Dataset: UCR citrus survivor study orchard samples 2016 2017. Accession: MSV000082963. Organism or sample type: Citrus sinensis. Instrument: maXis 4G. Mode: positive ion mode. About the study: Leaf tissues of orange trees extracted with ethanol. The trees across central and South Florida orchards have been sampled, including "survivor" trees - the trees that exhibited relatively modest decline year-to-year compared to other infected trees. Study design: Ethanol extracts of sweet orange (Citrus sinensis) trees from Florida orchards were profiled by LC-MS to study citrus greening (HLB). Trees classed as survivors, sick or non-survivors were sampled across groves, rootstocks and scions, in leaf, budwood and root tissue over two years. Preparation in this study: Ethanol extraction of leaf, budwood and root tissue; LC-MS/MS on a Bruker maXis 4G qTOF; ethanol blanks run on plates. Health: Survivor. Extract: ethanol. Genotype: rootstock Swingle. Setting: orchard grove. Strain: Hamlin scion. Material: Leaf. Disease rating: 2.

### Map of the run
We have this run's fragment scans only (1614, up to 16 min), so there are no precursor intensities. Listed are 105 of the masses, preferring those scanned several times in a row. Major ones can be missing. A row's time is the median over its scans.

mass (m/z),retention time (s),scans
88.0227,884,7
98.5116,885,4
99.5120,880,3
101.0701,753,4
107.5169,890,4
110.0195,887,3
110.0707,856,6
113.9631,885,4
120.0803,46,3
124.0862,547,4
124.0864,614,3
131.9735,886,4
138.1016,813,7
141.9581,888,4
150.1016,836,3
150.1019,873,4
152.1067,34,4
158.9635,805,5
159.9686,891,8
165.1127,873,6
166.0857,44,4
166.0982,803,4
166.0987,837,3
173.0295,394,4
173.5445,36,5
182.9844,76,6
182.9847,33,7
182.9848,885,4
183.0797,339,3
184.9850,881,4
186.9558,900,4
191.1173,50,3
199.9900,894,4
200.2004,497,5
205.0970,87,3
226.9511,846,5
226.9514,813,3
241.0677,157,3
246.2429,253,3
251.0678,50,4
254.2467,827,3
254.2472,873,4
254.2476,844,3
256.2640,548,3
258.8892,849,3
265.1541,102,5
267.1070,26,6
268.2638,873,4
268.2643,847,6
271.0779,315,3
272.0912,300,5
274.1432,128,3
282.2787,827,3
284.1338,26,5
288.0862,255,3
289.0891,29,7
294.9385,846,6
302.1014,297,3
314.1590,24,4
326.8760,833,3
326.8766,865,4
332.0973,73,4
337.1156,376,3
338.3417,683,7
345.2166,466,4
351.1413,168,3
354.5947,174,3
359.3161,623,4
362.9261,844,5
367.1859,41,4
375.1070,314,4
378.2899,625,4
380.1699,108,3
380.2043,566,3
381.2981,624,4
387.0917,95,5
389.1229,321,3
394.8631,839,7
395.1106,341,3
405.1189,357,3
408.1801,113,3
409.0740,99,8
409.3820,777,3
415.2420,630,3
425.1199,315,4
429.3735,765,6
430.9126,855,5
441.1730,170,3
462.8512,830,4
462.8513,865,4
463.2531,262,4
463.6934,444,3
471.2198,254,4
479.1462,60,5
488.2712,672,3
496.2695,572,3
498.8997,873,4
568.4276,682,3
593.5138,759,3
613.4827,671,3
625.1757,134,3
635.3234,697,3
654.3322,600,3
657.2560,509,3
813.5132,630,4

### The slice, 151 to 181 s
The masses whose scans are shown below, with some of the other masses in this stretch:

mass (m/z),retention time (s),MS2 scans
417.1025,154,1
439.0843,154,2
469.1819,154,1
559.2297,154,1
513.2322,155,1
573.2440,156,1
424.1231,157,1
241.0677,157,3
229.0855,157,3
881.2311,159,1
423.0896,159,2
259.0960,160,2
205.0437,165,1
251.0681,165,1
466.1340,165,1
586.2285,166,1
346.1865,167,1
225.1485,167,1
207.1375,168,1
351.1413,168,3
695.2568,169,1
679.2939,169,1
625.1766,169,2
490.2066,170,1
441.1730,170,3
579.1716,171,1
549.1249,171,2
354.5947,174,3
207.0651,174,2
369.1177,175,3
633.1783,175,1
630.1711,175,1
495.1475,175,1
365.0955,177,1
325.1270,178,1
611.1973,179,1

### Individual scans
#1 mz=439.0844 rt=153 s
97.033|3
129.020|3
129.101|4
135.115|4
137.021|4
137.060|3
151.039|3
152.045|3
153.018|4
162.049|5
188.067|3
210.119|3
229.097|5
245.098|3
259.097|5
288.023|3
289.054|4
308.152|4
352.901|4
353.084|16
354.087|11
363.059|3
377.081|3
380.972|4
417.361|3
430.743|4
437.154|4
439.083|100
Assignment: Losses from the precursor: C3H2O3 to 353.084. No formula scored well. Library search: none.

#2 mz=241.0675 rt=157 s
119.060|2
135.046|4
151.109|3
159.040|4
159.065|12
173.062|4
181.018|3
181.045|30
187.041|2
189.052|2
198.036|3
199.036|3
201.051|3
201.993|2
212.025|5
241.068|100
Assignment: Tentative composition C9H14NaO6+.

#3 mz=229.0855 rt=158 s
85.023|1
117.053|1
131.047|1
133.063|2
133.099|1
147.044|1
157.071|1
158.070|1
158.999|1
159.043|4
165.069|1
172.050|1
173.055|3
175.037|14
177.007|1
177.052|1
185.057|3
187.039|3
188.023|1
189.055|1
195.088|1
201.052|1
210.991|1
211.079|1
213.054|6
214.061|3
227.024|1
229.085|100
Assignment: Ion formula C14H13O3+; adduct and structure open. This scan alone may not settle the call.

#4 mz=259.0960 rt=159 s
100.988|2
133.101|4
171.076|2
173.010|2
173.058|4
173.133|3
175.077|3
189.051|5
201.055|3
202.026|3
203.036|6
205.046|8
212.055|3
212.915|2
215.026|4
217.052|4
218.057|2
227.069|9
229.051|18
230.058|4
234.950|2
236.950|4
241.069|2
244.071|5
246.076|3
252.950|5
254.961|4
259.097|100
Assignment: [M+H]+ of C15H14O4; a weak lead is Xanthoxyletin, COc1c2c(cc3oc(=O)ccc13)OC(C)(C)C=C2 or something close to it.

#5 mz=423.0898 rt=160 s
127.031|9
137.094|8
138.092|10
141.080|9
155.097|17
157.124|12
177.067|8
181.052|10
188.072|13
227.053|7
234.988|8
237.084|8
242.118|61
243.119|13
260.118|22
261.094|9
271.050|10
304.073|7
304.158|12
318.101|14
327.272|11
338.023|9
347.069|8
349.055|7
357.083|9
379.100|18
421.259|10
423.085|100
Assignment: Losses from the precursor: CO2 to 379.100. By mass alone: 157.124 C9H17O2+, 138.092 C8H12NO+. No formula scored well. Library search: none.

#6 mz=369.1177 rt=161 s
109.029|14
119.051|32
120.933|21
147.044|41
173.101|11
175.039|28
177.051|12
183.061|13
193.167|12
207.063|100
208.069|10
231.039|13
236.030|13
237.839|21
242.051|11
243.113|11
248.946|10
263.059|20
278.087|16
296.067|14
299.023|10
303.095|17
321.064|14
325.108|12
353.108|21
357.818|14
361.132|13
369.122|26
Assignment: Tentative composition C17H21O9+. Much of the strong signal is not assigned to this ion.

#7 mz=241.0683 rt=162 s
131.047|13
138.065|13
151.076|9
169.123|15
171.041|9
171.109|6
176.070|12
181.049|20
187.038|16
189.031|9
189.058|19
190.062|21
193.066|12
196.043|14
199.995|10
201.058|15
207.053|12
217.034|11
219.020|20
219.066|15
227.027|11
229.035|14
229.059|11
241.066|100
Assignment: Tentative composition C9H14NaO6+. This scan alone may not settle the call. Much of the strong signal is not assigned to this ion.

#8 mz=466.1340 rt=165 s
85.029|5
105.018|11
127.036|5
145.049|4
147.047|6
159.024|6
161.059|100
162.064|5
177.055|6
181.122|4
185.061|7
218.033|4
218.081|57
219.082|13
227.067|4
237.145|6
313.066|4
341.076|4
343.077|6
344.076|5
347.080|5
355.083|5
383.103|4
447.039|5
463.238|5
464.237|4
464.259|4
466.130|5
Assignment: Tentative composition C21H24NO11+.
Assigned peaks: 85.029: C4H5O2+; 105.018: C3H5O4+; 161.059: C10H9O2+; 177.055: C10H9O3+; 181.122: C11H17O2+; 185.061: C12H9O2+; 218.081: C12H12NO3+; 344.076: C17H14NO7+; 355.083: C19H15O7+; 466.130: precursor

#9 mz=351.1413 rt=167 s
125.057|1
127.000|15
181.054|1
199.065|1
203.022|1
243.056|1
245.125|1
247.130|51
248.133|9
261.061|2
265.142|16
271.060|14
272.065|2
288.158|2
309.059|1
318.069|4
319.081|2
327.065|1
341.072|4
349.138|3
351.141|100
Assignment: Likely formula C16H24O7 ([M+Na]+, ion C16H24NaO7+).
Assigned peaks: 127.000: C3H4NaO4+; 265.142: C13H22NaO4+

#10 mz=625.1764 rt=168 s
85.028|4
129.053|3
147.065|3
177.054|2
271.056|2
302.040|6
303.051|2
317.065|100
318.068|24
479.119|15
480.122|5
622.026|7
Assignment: isorhamnetin-3-O-rutinoside, C28H32O16, [M+H]+, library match (level 2). SMILES COc1cc(-c2oc3cc(O)cc(O)c3c(=O)c2OC2OC(COC3OC(C)C(O)C(O)C3O)C(O)C(O)C2O)ccc1O Ambiguous: Isorhamnetin 3-O-neohesperidoside (COc1cc(-c2oc3cc(O)cc(O)c3c(=O)c2OC2OC(CO)C(O)C(O)C2OC2OC(C)C(O)C(O)C2O)ccc1O) fits too. Class: Phenylpropanoids and polyketides / Flavonoids.
Assigned peaks: 85.028: C4H5O2+; 147.065: C6H11O4+; 317.065: C16H13O7+; 479.119: C22H23O12+

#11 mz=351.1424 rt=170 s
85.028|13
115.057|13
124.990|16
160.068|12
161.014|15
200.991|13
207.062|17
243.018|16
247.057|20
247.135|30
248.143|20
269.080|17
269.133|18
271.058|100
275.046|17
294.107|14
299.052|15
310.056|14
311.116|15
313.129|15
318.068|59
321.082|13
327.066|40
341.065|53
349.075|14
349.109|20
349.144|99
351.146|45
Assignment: Tentative composition C16H24NaO7+. This scan alone may not settle the call. Much of the strong signal is not assigned to this ion.

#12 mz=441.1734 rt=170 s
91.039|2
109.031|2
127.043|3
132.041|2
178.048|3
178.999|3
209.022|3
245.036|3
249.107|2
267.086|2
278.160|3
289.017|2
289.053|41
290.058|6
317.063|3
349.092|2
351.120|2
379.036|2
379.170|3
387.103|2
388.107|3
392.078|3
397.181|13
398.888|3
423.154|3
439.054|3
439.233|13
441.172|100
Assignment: Tentative composition C19H30NaO10+.
Assigned peaks: 91.039: C3H7O3+; 267.086: C13H15O6+; 379.170: C18H28NaO7+; 397.181: C18H30NaO8+; 441.172: precursor

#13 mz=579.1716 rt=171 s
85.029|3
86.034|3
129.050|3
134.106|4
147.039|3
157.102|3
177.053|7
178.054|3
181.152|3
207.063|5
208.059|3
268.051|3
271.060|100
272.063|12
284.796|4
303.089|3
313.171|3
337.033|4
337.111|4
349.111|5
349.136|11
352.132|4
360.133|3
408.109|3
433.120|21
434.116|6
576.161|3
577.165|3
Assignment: Likely formula C27H30O14 ([M+H]+, ion C27H31O14+).
Assigned peaks: 271.060: C15H11O5+; 349.111: C14H21O10+

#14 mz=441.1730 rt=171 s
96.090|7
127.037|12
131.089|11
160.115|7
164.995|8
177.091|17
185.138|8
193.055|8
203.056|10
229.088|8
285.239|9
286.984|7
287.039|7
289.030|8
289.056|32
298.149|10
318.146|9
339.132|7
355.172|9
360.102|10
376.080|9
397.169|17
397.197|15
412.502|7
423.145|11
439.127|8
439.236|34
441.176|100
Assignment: Tentative composition C19H30NaO10+. This scan alone may not settle the call.

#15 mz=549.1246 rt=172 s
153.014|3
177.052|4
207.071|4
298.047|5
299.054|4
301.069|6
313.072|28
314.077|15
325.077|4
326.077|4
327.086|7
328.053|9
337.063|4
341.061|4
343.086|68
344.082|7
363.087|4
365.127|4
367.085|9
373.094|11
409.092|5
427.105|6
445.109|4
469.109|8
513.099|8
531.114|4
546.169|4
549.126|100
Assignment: Likely formula C25H24O14 ([M+H]+, ion C25H25O14+).
Assigned peaks: 299.054: C16H11O6+; 301.069: C16H13O6+; 313.072: C17H13O6+; 325.077: C11H17O11+; 327.086: C18H15O6+; 363.087: C21H15O6+; 367.085: C13H19O12+; 373.094: C19H17O8+; 409.092: C22H17O8+; 445.109: C22H21O10+; 469.109: C24H21O10+; 513.099: C25H21O12+; 531.114: C25H23O13+; 549.126: precursor

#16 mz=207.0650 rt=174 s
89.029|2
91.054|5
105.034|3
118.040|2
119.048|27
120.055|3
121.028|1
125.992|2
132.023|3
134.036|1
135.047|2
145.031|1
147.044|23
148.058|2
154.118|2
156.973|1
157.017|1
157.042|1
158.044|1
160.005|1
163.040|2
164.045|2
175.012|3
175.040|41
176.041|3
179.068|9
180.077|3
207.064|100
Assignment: [M+H-H2O]+ of C11H12O5: Sinapic acid, COc1cc(C=CC(=O)O)cc(OC)c1O, or an isomer much like it. Likely class: Cinnamic acids and derivatives.
Possible structures for C11H12O5 [M+H-H2O]+ (probability): Sinapic acid, COc1cc(C=CC(=O)O)cc(OC)c1O, p=41%; something else, p=59%
Assigned peaks: 91.054: C7H7+; 105.034: C7H5O+; 119.048: C8H7O+; 147.044: C9H7O2+; 175.040: C10H7O3+; 207.064: precursor

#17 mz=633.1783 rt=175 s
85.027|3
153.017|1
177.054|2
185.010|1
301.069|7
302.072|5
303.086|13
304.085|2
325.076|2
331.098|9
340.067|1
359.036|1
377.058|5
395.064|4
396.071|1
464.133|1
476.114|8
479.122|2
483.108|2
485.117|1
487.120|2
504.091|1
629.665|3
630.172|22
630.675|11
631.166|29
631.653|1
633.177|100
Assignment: Ion formula C28H34NaO15+; adduct and structure open.

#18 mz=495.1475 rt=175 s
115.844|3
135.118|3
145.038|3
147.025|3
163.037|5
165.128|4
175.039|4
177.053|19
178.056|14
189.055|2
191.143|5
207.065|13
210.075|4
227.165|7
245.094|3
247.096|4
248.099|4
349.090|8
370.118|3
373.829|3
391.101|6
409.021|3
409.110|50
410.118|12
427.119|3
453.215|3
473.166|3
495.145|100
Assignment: Tentative composition C21H28NaO12+.
Possible structures for C21H28O12 [M+Na]+ (probability): COc1cc(C=CC(=O)OCC2OC(OC(C)(C)C(=O)O)C(O)C(O)C2O)cc(OC)c1O, p=19%; something else, p=81%
Assigned peaks: 147.025: C3H8NaO5+; 163.037: C7H8NaO3+; 165.128: C11H17O+; 175.039: C10H7O3+; 177.053: C8H10NaO3+; 189.055: C11H9O3+; 191.143: C13H19O+; 207.065: C11H11O4+; 227.165: C13H23O3+; 427.119: C17H24NaO11+; 495.145: precursor

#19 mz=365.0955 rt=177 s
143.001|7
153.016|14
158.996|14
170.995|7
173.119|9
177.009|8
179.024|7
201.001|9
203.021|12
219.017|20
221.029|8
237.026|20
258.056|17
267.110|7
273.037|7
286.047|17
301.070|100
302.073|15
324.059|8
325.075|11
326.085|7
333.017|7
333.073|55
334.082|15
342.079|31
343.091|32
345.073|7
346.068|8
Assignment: Likely metal adduct ion.

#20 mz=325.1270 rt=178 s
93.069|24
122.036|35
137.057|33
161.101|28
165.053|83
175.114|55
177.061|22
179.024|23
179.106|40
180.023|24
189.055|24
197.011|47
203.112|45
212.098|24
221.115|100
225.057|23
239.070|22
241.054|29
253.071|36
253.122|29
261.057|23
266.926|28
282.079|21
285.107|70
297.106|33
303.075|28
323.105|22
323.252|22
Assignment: Tentative composition C16H21O7+. This scan alone may not settle the call. Much of the strong signal is not assigned to this ion.

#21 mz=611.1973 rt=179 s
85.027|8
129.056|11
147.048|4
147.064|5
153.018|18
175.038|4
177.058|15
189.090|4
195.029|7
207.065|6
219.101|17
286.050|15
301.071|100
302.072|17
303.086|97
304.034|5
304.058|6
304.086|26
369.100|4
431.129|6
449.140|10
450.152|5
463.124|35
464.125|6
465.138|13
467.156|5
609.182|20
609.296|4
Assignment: Likely Hesperidin, COc1ccc(C2CC(=O)c3c(O)cc(OC4OC(COC5OC(C)C(O)C(O)C5O)C(O)C(O)C4O)cc3O2)cc1O or a close isomer (C28H34O15, [M+H]+). Likely class: Flavonoids.
Possible structures for C28H34O15 [M+H]+ (probability): Hesperidin, COc1ccc(C2CC(=O)c3c(O)cc(OC4OC(COC5OC(C)C(O)C(O)C5O)C(O)C(O)C4O)cc3O2)cc1O, p=34%; Neohesperidin, COc1ccc(C2CC(=O)c3c(O)cc(OC4OC(CO)C(O)C(O)C4OC4OC(C)C(O)C(O)C4O)cc3O2)cc1O, p=4%; Clematin, COc1cc(C2CC(=O)c3c(O)cc(OC4OC(COC5OC(C)C(O)C(O)C5O)C(O)C(O)C4O)cc3O2)ccc1O, p=4%; COc1ccc(C=CC(=O)c2c(O)cc(OC3OC(CO)C(O)C(O)C3OC3OC(C)C(O)C(O)C3O)cc2O)cc1O, p=4%; something else, p=54%
Assigned peaks: 85.027: C4H5O2+; 147.064: C6H11O4+; 153.018: C7H5O4+; 175.038: C10H7O3+; 195.029: C9H7O5+; 207.065: C11H11O4+; 219.101: C13H15O3+; 301.071: C16H13O6+; 303.086: C16H15O6+; 449.140: C22H25O10+; 463.124: C22H23O11+; 465.138: C22H25O11+; 467.156: C22H27O11+

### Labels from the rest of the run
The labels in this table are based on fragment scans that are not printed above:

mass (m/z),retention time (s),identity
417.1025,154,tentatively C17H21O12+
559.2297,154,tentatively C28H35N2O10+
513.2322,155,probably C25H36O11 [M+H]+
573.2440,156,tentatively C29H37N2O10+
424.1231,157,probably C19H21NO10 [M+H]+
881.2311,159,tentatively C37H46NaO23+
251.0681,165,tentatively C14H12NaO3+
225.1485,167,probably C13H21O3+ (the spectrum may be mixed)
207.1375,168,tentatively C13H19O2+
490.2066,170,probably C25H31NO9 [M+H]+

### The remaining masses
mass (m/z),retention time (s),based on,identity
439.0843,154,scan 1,no label
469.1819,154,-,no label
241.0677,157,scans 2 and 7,tentatively C9H14NaO6+
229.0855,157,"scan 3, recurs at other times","probably C14H13O3+ (perhaps background, or a peak's tail)"
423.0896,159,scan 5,no label
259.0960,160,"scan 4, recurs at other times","tentatively Xanthoxyletin or an isomer, C15H14O4 [M+H]+ (perhaps background, or a peak's tail)"
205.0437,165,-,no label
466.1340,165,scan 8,tentatively C21H24NO11+
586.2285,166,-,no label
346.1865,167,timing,probably [M+NH4]+ of the molecule that gives 351.1413 (C16H24O7)
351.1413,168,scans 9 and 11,probably C16H24O7 [M+Na]+
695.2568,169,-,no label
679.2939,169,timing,probably [2M+Na]+ of the molecule that gives 351.1413 (C16H24O7)
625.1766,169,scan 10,"putatively isorhamnetin-3-O-rutinoside or an isomer, C28H32O16 [M+H]+"
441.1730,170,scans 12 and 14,tentatively C19H30NaO10+
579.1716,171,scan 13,probably C27H30O14 [M+H]+
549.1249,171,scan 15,probably C25H24O14 [M+H]+
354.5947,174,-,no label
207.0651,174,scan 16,"Sinapic acid or an isomer, C11H12O5 [M+H-H2O]+"
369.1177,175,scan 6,tentatively C17H21O9+ (the spectrum may be mixed)
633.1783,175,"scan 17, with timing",probably [M+Na]+ of the molecule that gives 611.1973 (likely Hesperidin or an isomer)
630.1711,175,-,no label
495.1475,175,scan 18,tentatively C21H28NaO12+
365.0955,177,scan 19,probably a metal adduct ion
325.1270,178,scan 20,tentatively C16H21O7+ (the spectrum may be mixed)
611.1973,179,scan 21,"likely Hesperidin or an isomer, C28H34O15 [M+H]+"

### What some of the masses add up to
- At 168 s, 3 masses probably come from one molecule, C16H24O7: 351.1413 [M+Na]+, 346.1865 [M+NH4]+ and 679.2939 [2M+Na]+.
- At 179 s, 2 masses probably come from one molecule, likely Hesperidin or an isomer (C28H34O15): 611.1973 [M+H]+ and 633.1783 [M+Na]+.